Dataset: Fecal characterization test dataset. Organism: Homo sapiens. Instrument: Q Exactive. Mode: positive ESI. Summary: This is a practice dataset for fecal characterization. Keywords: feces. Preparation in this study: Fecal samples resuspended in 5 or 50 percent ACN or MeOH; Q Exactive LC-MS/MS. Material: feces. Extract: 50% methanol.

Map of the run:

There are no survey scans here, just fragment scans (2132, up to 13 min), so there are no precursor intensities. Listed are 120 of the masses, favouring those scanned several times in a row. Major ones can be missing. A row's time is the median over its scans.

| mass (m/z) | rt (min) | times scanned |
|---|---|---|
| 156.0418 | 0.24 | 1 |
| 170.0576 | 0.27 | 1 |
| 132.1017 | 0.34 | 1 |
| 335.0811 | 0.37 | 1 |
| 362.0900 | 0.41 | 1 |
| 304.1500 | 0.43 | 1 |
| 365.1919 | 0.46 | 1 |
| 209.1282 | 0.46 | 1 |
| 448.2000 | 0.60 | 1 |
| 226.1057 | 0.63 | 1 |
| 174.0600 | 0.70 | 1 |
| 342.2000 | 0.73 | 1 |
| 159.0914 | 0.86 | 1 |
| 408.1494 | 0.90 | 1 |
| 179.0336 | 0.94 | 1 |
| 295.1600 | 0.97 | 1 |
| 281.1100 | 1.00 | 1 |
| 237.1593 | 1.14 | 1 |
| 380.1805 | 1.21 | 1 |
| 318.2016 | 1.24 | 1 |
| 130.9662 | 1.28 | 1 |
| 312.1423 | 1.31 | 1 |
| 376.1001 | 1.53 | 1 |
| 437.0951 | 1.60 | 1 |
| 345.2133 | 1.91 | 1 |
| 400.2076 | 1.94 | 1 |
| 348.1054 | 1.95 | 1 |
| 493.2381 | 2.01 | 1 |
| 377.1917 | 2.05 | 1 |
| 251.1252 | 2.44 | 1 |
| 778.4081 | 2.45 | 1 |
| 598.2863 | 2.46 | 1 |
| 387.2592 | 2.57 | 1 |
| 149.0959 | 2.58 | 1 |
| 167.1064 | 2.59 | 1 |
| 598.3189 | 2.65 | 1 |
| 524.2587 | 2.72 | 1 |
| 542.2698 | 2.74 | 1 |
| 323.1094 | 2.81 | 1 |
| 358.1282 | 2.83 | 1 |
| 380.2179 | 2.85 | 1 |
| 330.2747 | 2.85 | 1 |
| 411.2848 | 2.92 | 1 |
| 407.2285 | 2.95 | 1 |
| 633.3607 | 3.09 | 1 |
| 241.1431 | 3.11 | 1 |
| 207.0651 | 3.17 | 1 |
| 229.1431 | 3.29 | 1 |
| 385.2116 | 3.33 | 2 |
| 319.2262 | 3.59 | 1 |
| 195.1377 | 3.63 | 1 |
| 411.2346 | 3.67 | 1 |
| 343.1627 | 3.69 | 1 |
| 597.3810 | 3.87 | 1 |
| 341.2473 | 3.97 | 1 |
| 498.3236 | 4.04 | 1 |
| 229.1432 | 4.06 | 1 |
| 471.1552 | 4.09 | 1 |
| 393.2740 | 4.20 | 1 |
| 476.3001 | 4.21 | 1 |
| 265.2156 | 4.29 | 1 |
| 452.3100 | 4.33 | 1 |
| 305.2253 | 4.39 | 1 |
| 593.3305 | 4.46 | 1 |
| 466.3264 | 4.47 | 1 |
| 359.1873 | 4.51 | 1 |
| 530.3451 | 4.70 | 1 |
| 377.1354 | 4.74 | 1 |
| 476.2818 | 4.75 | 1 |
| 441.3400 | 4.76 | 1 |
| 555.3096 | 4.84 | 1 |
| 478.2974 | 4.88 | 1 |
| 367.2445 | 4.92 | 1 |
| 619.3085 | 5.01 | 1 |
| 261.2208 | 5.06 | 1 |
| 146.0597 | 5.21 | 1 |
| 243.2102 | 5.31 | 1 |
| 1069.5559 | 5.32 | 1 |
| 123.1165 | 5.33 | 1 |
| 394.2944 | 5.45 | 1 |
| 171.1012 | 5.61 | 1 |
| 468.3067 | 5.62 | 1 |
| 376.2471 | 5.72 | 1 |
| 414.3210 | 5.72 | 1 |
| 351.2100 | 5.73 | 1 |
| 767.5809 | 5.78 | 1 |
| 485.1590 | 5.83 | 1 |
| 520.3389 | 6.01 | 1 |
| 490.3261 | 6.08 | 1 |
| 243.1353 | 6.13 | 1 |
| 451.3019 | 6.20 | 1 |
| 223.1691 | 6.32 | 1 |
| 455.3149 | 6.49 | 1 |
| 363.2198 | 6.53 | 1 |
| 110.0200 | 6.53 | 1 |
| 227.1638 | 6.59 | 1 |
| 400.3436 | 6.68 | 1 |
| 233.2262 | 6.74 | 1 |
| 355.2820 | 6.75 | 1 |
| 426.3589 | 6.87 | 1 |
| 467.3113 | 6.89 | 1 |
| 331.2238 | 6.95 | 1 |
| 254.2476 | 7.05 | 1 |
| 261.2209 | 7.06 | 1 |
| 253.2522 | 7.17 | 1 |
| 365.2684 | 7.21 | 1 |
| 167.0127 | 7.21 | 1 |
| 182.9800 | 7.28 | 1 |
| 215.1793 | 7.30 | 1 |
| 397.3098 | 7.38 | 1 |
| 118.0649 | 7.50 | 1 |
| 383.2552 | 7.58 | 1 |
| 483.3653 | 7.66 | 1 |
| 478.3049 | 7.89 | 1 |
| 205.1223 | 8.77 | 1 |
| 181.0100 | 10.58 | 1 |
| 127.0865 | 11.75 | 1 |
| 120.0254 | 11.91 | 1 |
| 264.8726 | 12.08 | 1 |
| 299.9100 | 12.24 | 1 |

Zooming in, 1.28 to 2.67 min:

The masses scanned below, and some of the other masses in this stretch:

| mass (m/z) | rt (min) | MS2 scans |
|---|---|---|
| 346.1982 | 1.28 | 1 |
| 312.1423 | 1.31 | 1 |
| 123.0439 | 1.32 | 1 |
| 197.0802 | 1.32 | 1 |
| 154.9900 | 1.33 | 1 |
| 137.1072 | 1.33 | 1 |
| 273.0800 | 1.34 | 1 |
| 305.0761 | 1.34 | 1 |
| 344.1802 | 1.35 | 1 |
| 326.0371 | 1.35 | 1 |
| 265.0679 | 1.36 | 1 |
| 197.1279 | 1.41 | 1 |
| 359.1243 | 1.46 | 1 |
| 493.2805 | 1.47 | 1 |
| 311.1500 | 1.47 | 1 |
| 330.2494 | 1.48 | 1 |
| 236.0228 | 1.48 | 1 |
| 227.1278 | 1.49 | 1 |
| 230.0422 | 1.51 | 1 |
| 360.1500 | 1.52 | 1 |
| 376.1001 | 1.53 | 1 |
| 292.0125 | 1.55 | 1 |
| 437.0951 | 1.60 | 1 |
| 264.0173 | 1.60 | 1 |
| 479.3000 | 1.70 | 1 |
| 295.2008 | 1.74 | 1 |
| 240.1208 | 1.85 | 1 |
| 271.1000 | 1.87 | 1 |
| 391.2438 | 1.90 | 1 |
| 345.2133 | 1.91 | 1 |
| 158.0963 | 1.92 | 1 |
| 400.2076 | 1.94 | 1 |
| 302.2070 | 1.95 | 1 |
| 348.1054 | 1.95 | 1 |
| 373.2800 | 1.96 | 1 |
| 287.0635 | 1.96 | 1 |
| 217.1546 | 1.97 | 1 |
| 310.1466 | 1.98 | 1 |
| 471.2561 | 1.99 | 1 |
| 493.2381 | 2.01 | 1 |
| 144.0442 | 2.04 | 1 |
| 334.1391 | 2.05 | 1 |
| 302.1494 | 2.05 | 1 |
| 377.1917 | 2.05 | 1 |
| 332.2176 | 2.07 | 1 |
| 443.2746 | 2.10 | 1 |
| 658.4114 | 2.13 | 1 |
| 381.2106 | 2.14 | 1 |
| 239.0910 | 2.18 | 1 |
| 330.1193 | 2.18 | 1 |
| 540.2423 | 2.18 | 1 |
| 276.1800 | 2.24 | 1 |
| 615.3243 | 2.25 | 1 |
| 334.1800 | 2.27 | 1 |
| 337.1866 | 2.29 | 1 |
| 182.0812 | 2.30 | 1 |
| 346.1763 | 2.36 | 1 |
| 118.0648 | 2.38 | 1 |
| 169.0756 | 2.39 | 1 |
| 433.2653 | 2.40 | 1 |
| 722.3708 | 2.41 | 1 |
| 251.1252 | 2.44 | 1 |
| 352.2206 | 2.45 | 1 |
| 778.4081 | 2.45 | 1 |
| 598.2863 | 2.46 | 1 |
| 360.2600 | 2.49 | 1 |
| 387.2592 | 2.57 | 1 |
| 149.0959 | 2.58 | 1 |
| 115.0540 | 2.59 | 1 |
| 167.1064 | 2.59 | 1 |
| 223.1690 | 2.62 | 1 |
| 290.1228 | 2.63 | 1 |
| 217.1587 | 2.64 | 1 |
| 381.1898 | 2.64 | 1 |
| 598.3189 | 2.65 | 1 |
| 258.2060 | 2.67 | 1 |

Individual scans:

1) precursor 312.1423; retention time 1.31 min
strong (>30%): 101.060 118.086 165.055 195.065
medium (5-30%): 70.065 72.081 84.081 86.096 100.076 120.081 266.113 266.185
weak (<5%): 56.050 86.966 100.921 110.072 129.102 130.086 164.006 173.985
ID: Ion formula probably C15H22NO6+. (p = 0.66).
Peak assignments:
- 195.065 C10H11O4+ (C5H11NO2 lost)
- 165.055 C9H9O3+ (C6H13NO3 lost)
- 130.086 C6H12NO2+ (C9H10O4 lost)
- 120.081 C8H10N+ (C7H12O6 lost)
- 118.086 C5H12NO2+ (C10H10O4 lost)
- 101.060 C5H9O2+
- 100.076 C5H10NO+
- 86.096 C5H12N+
- 84.081 C5H10N+
- 72.081 C4H10N+
- 70.065 C4H8N+

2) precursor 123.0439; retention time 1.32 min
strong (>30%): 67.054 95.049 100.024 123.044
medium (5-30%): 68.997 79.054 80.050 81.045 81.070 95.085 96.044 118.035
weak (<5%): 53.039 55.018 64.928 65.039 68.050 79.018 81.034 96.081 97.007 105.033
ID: The ion is C7H7O2+.

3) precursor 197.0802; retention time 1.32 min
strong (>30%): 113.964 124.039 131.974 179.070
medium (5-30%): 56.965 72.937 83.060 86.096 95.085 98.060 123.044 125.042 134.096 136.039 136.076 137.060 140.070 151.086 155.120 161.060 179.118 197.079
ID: Ion formula probably C10H13O4+. This scan alone may not settle the call. Some main peaks are unassigned, so the spectrum may be mixed.

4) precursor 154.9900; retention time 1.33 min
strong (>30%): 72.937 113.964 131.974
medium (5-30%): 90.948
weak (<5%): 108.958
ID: Reads as inorganic or metal-containing ion. (p = 0.80)

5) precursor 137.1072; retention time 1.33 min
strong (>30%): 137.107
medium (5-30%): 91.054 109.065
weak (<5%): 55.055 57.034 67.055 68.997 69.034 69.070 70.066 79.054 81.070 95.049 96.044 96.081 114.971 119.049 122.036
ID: C8H13N2+; most likely C8H12N2 as [M+H]+. No structure assigned.

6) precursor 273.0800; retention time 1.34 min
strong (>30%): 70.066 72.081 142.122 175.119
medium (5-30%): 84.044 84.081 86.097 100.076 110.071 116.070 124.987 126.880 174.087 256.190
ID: Small ions: 174.087 C6H12N3O3+, 72.081 C4H10N+, 70.066 C4H8N+. Often a marker: 70.066 (proline immonium); isomers are possible.

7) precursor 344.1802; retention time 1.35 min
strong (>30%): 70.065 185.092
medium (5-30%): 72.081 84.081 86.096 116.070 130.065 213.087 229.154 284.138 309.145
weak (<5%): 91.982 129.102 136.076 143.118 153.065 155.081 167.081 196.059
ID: [M+H]+ of C15H25N3O6; a weak lead is Asp-Pro-Ile, CCC(C)C(NC(=O)C1CCCN1C(=O)C(N)CC(=O)O)C(=O)O or something close to it. (p = 0.52).
Possible structures for C15H25N3O6 [M+H]+ (probability):
- Asp-Pro-Ile, CCC(C)C(NC(=O)C1CCCN1C(=O)C(N)CC(=O)O)C(=O)O: 0.24
- Asp-Pro-Leu, CC(C)CC(NC(=O)C1CCCN1C(=O)C(N)CC(=O)O)C(=O)O: 0.16
- none of these: 0.60
Peak assignments:
- 309.145 C15H21N2O5+ (H2O + NH3 lost)
- 229.154 C11H21N2O3+ (C4H5NO3 lost)
- 213.087 C9H13N2O4+ (C6H13NO2 lost)
- 185.092 C8H13N2O3+ (C7H13NO3 lost)
- 155.081 C7H11N2O2+ (C8H15NO4 lost)
- 136.076 C8H10NO+
- 130.065 C9H8N+
- 129.102 C6H13N2O+
- 116.070 C5H10NO2+
- 86.096 C5H12N+
- 84.081 C5H10N+
- 72.081 C4H10N+
- 70.065 C4H8N+

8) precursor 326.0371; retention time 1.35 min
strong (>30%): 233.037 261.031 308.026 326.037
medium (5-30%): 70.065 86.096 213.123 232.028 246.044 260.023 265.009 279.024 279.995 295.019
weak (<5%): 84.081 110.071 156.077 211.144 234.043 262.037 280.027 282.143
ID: [M+H]+ of C11H11N5O3S2, probably Urothion, CSc1c(C(O)CO)sc2nc3nc(N)[nH]c(=O)c3nc12. (p = 0.77).
Possible structures for C11H11N5O3S2 [M+H]+ (probability):
- Urothion, CSc1c(C(O)CO)sc2nc3nc(N)[nH]c(=O)c3nc12: 0.77
- none of these: 0.23
Peak assignments:
- 326.037 C11H12N5O3S2+ (precursor)
- 308.026 C11H10N5O2S2+ (H2O lost)
- 295.019 C10H9N5O2S2+•
- 279.995 C9H6N5O2S2+ (C2H6O lost)
- 279.024 C10H9N5OS2+•
- 261.031 C10H7N5O2S+•
- 260.023 C10H6N5O2S+
- 246.044 C10H8N5OS+ (CH4O2S lost)
- 233.037 C9H7N5OS+•
- 232.028 C9H6N5OS+ (C2H6O2S lost)
- 110.071 C5H8N3+
- 70.065 C4H8N+

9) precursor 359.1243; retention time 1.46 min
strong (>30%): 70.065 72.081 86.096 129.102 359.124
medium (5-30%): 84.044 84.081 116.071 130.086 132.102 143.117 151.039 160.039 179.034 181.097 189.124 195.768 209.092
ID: Small ions: 143.117 C7H15N2O+, 132.102 C6H14NO2+, 130.086 C6H12NO2+, 129.102 C6H13N2O+, 116.071 C5H10NO2+, 86.096 C5H12N+, 84.081 C5H10N+, 84.044 C4H6NO+, 72.081 C4H10N+, 70.065 C4H8N+. Often a marker: 86.096 (leucine or isoleucine immonium), 84.081 (lysine or pipecolate immonium), 70.065 (proline immonium); isomers are possible. Candidate ion formulas, none certain: C18H19N2O6+, score 0.20.

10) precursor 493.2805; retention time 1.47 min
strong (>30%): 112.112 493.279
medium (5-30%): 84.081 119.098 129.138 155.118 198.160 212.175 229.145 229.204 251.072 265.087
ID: [M+H]+ of C28H36N4O4; a weak lead is O=C1C2c3cc(ccc3OC2c2ccc(O)cc2)C2CC(O)=NCCCN1CCCCNCCCN2 or something close to it. (p = 0.52). Likely class: 2-arylbenzofuran flavonoids.
Possible structures for C28H36N4O4 [M+H]+ (probability):
- O=C1C2c3cc(ccc3OC2c2ccc(O)cc2)C2CC(O)=NCCCN1CCCCNCCCN2: 0.36
- O=C1CC2NCCCNCCCCN(CCCN1)C(=O)C1c3c(cccc32)OC1c1ccc(O)cc1: 0.12
- O=C1CC2NCCCNCCCCN(CCCN1)C(=O)C=Cc1ccc(O)c(c1)Oc1ccc2cc1: 0.09
- O=C1CC2NCCCCNCCCN(CCCN1)C(=O)C1c3cc2ccc3OC1c1ccc(O)cc1: 0.06
- none of these: 0.37
Peak assignments:
- 493.279 C28H37N4O4+ (precursor)
- 265.087 C17H13O3+
- 229.145 C13H17N4+
- 212.175 C11H22N3O+
- 198.160 C10H20N3O+
- 155.118 C8H15N2O+
- 129.138 C7H17N2+
- 112.112 C7H14N+
- 84.081 C5H10N+

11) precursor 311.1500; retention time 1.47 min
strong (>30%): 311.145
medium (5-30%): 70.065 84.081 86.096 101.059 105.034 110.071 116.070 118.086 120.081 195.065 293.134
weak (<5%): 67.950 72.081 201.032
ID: Candidate ion formulas, none certain: C17H19N4O2+, score 0.88. If right, neutral C17H18N4O2, [M+H]+. Assuming C17H19N4O2+: assigned product ions: 120.081 C8H10N+, 118.086 C5H12NO2+, 116.070 C5H10NO2+, 110.071 C5H8N3+, 105.034 C7H5O+, 101.059 C5H9O2+, 86.096 C5H12N+, 84.081 C5H10N+, 72.081 C4H10N+, 70.065 C4H8N+.

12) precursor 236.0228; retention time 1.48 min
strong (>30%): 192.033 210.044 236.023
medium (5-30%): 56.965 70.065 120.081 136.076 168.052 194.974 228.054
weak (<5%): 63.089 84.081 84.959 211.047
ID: Probably not a sample metabolite as such: calcium adduct ion, CaC9H10NO4+. (p = 0.58)

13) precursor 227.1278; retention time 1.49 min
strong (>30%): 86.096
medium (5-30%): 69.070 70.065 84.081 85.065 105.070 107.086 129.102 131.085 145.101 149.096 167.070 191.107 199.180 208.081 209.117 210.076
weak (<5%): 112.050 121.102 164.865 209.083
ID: Losses from the precursor: 2 H2O to 191.107. Small ions: 149.096 C10H13O+, 107.086 C8H11+, 105.070 C8H9+, 86.096 C5H12N+, 85.065 C5H9O+, 84.081 C5H10N+, 70.065 C4H8N+, 69.070 C5H9+. Often a marker: 86.096 (leucine or isoleucine immonium); isomers are possible.

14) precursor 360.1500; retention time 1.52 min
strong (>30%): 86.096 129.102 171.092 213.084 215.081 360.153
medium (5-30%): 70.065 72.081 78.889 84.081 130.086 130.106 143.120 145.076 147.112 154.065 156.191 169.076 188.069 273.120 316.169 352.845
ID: Small ions: 171.092 C11H11N2+, 145.076 C9H9N2+, 130.086 C6H12NO2+, 129.102 C6H13N2O+, 86.096 C5H12N+, 84.081 C5H10N+, 72.081 C4H10N+, 70.065 C4H8N+. Often a marker: 86.096 (leucine or isoleucine immonium), 84.081 (lysine or pipecolate immonium); isomers are possible.

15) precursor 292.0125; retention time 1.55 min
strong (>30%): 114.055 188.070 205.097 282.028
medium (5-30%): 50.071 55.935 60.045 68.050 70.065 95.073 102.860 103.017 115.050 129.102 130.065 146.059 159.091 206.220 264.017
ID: Losses from the precursor: CO to 264.017. Small ions: 114.055 C5H8NO2+, 70.065 C4H8N+, 68.050 C4H6N+, 60.045 C2H6NO+.

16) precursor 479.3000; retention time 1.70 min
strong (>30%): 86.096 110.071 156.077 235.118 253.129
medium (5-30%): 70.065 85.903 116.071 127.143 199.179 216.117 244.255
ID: Small ions: 156.077 C6H10N3O2+, 116.071 C5H10NO2+, 110.071 C5H8N3+, 86.096 C5H12N+, 70.065 C4H8N+. Often a marker: 110.071 (histidine immonium), 86.096 (leucine or isoleucine immonium), 70.065 (proline immonium); isomers are possible.

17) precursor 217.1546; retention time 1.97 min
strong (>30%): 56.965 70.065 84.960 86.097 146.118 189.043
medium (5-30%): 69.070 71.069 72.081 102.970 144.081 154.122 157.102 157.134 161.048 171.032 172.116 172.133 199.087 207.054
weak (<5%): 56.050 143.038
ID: Ion formula probably C10H21N2O3+. This scan alone may not settle the call. (p = 0.79).
Peak assignments:
- 172.133 C9H18NO2+ (CH3NO lost)
- 157.134 C8H17N2O+ (C2H4O2 lost)
- 154.122 C9H16NO+ (CH5NO2 lost)
- 146.118 C7H16NO2+ (C3H5NO lost)
- 86.097 C5H12N+ (C5H9NO3 lost)
- 72.081 C4H10N+ (C6H11NO3 lost)
- 70.065 C4H8N+ (C6H13NO3 lost)
- 69.070 C5H9+ (C5H12N2O3 lost)
- 56.050 C3H6N+ (C7H15NO3 lost)

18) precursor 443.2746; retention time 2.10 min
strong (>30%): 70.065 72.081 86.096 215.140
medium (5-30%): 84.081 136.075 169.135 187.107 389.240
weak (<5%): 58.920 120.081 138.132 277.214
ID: Small ions: 136.075 C8H10NO+, 86.096 C5H12N+, 84.081 C5H10N+, 72.081 C4H10N+, 70.065 C4H8N+. Often a marker: 136.075 (tyrosine immonium), 86.096 (leucine or isoleucine immonium), 70.065 (proline immonium); isomers are possible.

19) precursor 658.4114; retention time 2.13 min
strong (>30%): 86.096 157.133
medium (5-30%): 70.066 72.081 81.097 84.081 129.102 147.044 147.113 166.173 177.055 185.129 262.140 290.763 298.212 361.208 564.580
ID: Small ions: 157.133 C8H17N2O+, 147.113 C6H15N2O2+, 129.102 C6H13N2O+, 86.096 C5H12N+, 84.081 C5H10N+, 72.081 C4H10N+, 70.066 C4H8N+. Often a marker: 86.096 (leucine or isoleucine immonium), 70.066 (proline immonium); isomers are possible.

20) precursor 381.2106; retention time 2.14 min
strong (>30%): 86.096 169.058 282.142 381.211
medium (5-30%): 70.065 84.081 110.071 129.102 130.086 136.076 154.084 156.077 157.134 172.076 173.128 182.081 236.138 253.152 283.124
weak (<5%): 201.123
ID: C16H30N4NaO5+; most likely C16H30N4O5 as [M+Na]+. No structure assigned. (p = 0.76).
Possible structures for C16H30N4O5 [M+Na]+ (probability):
- Ile-Gln-Val, CCC(C)C(N)C(=O)NC(CCC(N)=O)C(=O)NC(C(=O)O)C(C)C: 0.14
- Leu-Gln-Val, CC(C)CC(N)C(=O)NC(CCC(N)=O)C(=O)NC(C(=O)O)C(C)C: 0.03
- none of these: 0.83
Peak assignments:
- 381.211 C16H30N4NaO5+ (precursor)
- 282.142 C11H21N3NaO4+ (C5H9NO lost)
- 253.152 C11H22N2NaO3+ (C5H8N2O2 lost)
- 236.138 C10H19N3NaO2+ (C6H11NO3 lost)
- 182.081 C9H12NO3+ (C7H18N3NaO2 lost)
- 173.128 C8H17N2O2+
- 172.076 C11H10NO+
- 169.058 C5H10N2NaO3+
- 157.134 C8H17N2O+
- 156.077 C6H10N3O2+
- 154.084 C6H13NNaO2+
- 136.076 C8H10NO+
- 130.086 C6H12NO2+
- 129.102 C6H13N2O+
- 110.071 C5H8N3+
- 86.096 C5H12N+
- 84.081 C5H10N+
- 70.065 C4H8N+

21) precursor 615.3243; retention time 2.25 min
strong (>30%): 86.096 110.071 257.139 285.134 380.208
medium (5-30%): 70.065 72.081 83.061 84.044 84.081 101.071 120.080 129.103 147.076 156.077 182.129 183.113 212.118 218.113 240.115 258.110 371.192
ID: C29H43N8O7+; most likely C29H42N8O7 as [M+H]+. No structure assigned. (p = 0.78).
Peak assignments:
- 285.134 C15H17N4O2+
- 258.110 C11H12N7O+
- 218.113 C8H16N3O4+
- 212.118 C13H14N3+
- 183.113 C9H15N2O2+
- 182.129 C9H16N3O+
- 156.077 C6H10N3O2+
- 147.076 C5H11N2O3+
- 129.103 C6H13N2O+
- 120.080 C8H10N+
- 110.071 C5H8N3+
- 101.071 C4H9N2O+
- 86.096 C5H12N+
- 84.081 C5H10N+
- 84.044 C4H6NO+
- 83.061 C4H7N2+
- 72.081 C4H10N+
- 70.065 C4H8N+

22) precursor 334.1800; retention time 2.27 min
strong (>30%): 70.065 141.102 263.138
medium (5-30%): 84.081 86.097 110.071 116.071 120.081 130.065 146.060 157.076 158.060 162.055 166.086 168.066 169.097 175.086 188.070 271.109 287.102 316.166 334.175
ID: Small ions: 169.097 C8H13N2O2+, 157.076 C10H9N2+, 141.102 C7H13N2O+, 130.065 C9H8N+, 120.081 C8H10N+, 116.071 C5H10NO2+, 110.071 C5H8N3+, 86.097 C5H12N+, 84.081 C5H10N+, 70.065 C4H8N+. Often a marker: 86.097 (leucine or isoleucine immonium), 70.065 (proline immonium); isomers are possible.

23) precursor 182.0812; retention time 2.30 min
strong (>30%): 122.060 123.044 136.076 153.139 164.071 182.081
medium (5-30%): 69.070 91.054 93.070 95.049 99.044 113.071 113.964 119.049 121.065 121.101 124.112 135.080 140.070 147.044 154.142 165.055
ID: C9H12NO3+; most likely C9H11NO3 as [M+H]+. No structure assigned. (p = 0.86).
Possible structures for C9H11NO3 [M+H]+ (probability):
- Tyrosine, NC(Cc1ccc(O)cc1)C(=O)O: 0.48
- none of these: 0.52
Peak assignments:
- 182.081 C9H12NO3+ (precursor)
- 165.055 C9H9O3+ (NH3 lost)
- 164.071 C9H10NO2+ (H2O lost)
- 147.044 C9H7O2+ (H2O + NH3 lost)
- 140.070 C7H10NO2+ (C2H2O lost)
- 136.076 C8H10NO+ (CH2O2 lost)
- 123.044 C7H7O2+ (C2H5NO lost)
- 122.060 C7H8NO+ (C2H4O2 lost)
- 121.065 C8H9O+ (CH3NO2 lost)
- 119.049 C8H7O+ (CH5NO2 lost)
- 99.044 C5H7O2+ (C4H5NO lost)
- 95.049 C6H7O+ (C3H5NO2 lost)
- 93.070 C7H9+ (C2H3NO3 lost)
- 91.054 C7H7+ (C2H5NO3 lost)
- 69.070 C5H9+ (C4H3NO3 lost)

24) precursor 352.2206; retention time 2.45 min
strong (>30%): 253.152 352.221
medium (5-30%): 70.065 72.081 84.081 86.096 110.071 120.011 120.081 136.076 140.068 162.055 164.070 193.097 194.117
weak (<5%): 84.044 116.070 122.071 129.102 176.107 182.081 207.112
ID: C16H31N3NaO4+; most likely C16H31N3O4 as [M+Na]+. No structure assigned. (p = 0.84).
Peak assignments:
- 352.221 C16H31N3NaO4+ (precursor)
- 253.152 C11H22N2NaO3+ (C5H9NO lost)
- 194.117 C11H16NO2+
- 193.097 C10H13N2O2+
- 182.081 C9H12NO3+
- 176.107 C11H14NO+
- 164.070 C9H10NO2+
- 162.055 C9H8NO2+
- 140.068 C5H11NNaO2+
- 136.076 C8H10NO+
- 129.102 C6H13N2O+
- 122.071 C6H8N3+
- 120.081 C8H10N+
- 116.070 C5H10NO2+
- 110.071 C5H8N3+
- 86.096 C5H12N+
- 84.081 C5H10N+
- 84.044 C4H6NO+
- 72.081 C4H10N+
- 70.065 C4H8N+

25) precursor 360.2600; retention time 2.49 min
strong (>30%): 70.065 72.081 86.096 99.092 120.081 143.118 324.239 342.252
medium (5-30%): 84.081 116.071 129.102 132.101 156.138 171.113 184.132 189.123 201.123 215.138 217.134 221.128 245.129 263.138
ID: Losses from the precursor: 2 H2O to 324.239. Candidate ion formulas, none certain: C16H34N5O4+, score 0.90. If right, neutral C16H33N5O4, [M+H]+. Assuming C16H34N5O4+: fragment formulas: 324.239 C16H30N5O2+, 217.134 C13H17N2O+, 215.138 C10H19N2O3+, 201.123 C9H17N2O3+, 189.123 C8H17N2O3+, 184.132 C10H18NO2+, 171.113 C8H15N2O2+, 156.138 C9H18NO+, 143.118 C7H15N2O+, 132.101 C6H14NO2+, 129.102 C6H13N2O+, 120.081 C8H10N+, 116.071 C5H10NO2+, 99.092 C5H11N2+, 86.096 C5H12N+, 84.081 C5H10N+, 72.081 C4H10N+, 70.065 C4H8N+.

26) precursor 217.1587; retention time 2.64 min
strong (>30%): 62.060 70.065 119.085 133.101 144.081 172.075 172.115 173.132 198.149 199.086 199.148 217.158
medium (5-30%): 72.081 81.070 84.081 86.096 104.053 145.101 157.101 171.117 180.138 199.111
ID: Losses from the precursor: H2O to 199.148, C2H6O to 171.117. Small ions: 173.132 C13H17+, 171.117 C13H15+, 157.101 C12H13+, 145.101 C11H13+, 144.081 C10H10N+, 133.101 C10H13+, 119.085 C9H11+, 81.070 C6H9+.

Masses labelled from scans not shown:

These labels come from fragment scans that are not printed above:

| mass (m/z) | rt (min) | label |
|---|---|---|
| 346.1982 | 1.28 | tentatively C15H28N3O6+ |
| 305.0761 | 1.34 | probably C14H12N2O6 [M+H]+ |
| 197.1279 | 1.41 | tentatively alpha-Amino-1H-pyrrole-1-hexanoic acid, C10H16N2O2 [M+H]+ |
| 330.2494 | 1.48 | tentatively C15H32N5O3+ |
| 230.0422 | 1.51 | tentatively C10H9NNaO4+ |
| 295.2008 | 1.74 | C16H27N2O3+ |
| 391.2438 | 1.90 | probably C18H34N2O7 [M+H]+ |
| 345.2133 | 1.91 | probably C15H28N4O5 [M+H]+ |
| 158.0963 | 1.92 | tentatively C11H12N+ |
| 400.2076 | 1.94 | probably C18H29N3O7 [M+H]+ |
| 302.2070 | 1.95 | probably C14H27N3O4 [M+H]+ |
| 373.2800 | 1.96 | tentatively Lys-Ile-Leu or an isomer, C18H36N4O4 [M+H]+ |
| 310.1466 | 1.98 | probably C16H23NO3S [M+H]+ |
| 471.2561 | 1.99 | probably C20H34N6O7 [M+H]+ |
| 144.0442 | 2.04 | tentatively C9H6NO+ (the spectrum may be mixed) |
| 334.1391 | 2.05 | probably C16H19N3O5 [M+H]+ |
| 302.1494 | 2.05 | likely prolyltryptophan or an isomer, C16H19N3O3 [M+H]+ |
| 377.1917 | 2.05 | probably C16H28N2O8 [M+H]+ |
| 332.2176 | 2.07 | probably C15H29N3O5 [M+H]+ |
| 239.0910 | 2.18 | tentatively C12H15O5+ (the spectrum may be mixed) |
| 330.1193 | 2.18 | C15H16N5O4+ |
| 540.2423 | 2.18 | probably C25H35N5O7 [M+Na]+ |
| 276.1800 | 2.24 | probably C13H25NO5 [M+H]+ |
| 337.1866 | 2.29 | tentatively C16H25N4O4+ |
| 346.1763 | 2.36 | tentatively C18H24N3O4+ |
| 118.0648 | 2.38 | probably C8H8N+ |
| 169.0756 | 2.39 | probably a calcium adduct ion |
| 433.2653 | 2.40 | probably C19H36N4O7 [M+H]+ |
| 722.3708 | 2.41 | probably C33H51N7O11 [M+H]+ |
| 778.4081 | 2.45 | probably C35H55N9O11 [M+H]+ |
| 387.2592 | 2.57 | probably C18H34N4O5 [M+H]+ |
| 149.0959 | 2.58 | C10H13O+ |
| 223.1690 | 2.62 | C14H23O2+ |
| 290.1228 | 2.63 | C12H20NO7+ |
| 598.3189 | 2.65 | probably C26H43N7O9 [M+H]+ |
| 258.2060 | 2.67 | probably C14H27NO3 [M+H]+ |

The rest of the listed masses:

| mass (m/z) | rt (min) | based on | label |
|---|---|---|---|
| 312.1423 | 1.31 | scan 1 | tentatively C15H22NO6+ |
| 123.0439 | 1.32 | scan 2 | probably C7H7O2+ |
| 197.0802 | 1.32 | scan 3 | tentatively C10H13O4+ (the spectrum may be mixed) |
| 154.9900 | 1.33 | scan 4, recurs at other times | probably an inorganic or metal-containing ion (perhaps background, or a peak's tail) |
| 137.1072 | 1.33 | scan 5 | probably C8H12N2 [M+H]+ |
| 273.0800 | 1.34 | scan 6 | no label |
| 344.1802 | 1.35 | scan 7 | tentatively Asp-Pro-Ile or an isomer, C15H25N3O6 [M+H]+ |
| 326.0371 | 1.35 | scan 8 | likely Urothion, C11H11N5O3S2 [M+H]+ |
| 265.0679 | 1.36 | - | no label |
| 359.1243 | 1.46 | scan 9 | no label |
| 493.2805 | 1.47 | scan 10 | tentatively O=C1C2c3cc(ccc3OC2c2ccc(O)cc2)C2CC(O)=NCCCN1CCCCNCCCN2 or an isomer, C28H36N4O4 [M+H]+ |
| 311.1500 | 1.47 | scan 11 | no label |
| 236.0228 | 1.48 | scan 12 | probably a calcium adduct ion |
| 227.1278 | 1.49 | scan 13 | no label |
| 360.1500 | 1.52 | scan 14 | no label |
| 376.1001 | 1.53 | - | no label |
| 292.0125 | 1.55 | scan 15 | no label |
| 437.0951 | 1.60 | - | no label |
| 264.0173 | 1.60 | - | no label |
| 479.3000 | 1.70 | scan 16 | no label |
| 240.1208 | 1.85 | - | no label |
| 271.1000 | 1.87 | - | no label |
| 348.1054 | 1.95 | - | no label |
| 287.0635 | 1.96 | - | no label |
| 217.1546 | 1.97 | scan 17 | tentatively C10H21N2O3+ |
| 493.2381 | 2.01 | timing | probably [M+Na]+ of the molecule that gives 471.2561 (C20H34N6O7) |
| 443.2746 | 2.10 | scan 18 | no label |
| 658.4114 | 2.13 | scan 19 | no label |
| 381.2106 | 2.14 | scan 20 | probably C16H30N4O5 [M+Na]+ |
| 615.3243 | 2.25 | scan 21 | probably C29H42N8O7 [M+H]+ |
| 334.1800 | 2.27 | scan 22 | no label |
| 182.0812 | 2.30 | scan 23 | probably C9H11NO3 [M+H]+ |
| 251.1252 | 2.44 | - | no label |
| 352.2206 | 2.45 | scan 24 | probably C16H31N3O4 [M+Na]+ |
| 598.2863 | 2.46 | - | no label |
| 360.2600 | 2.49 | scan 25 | no label |
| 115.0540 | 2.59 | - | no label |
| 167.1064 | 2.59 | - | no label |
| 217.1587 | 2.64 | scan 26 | no label |
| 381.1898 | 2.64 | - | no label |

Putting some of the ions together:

- At 1.99 min, 2 masses probably come from one molecule, C20H34N6O7: 471.2561 [M+H]+ and 493.2381 [M+Na]+.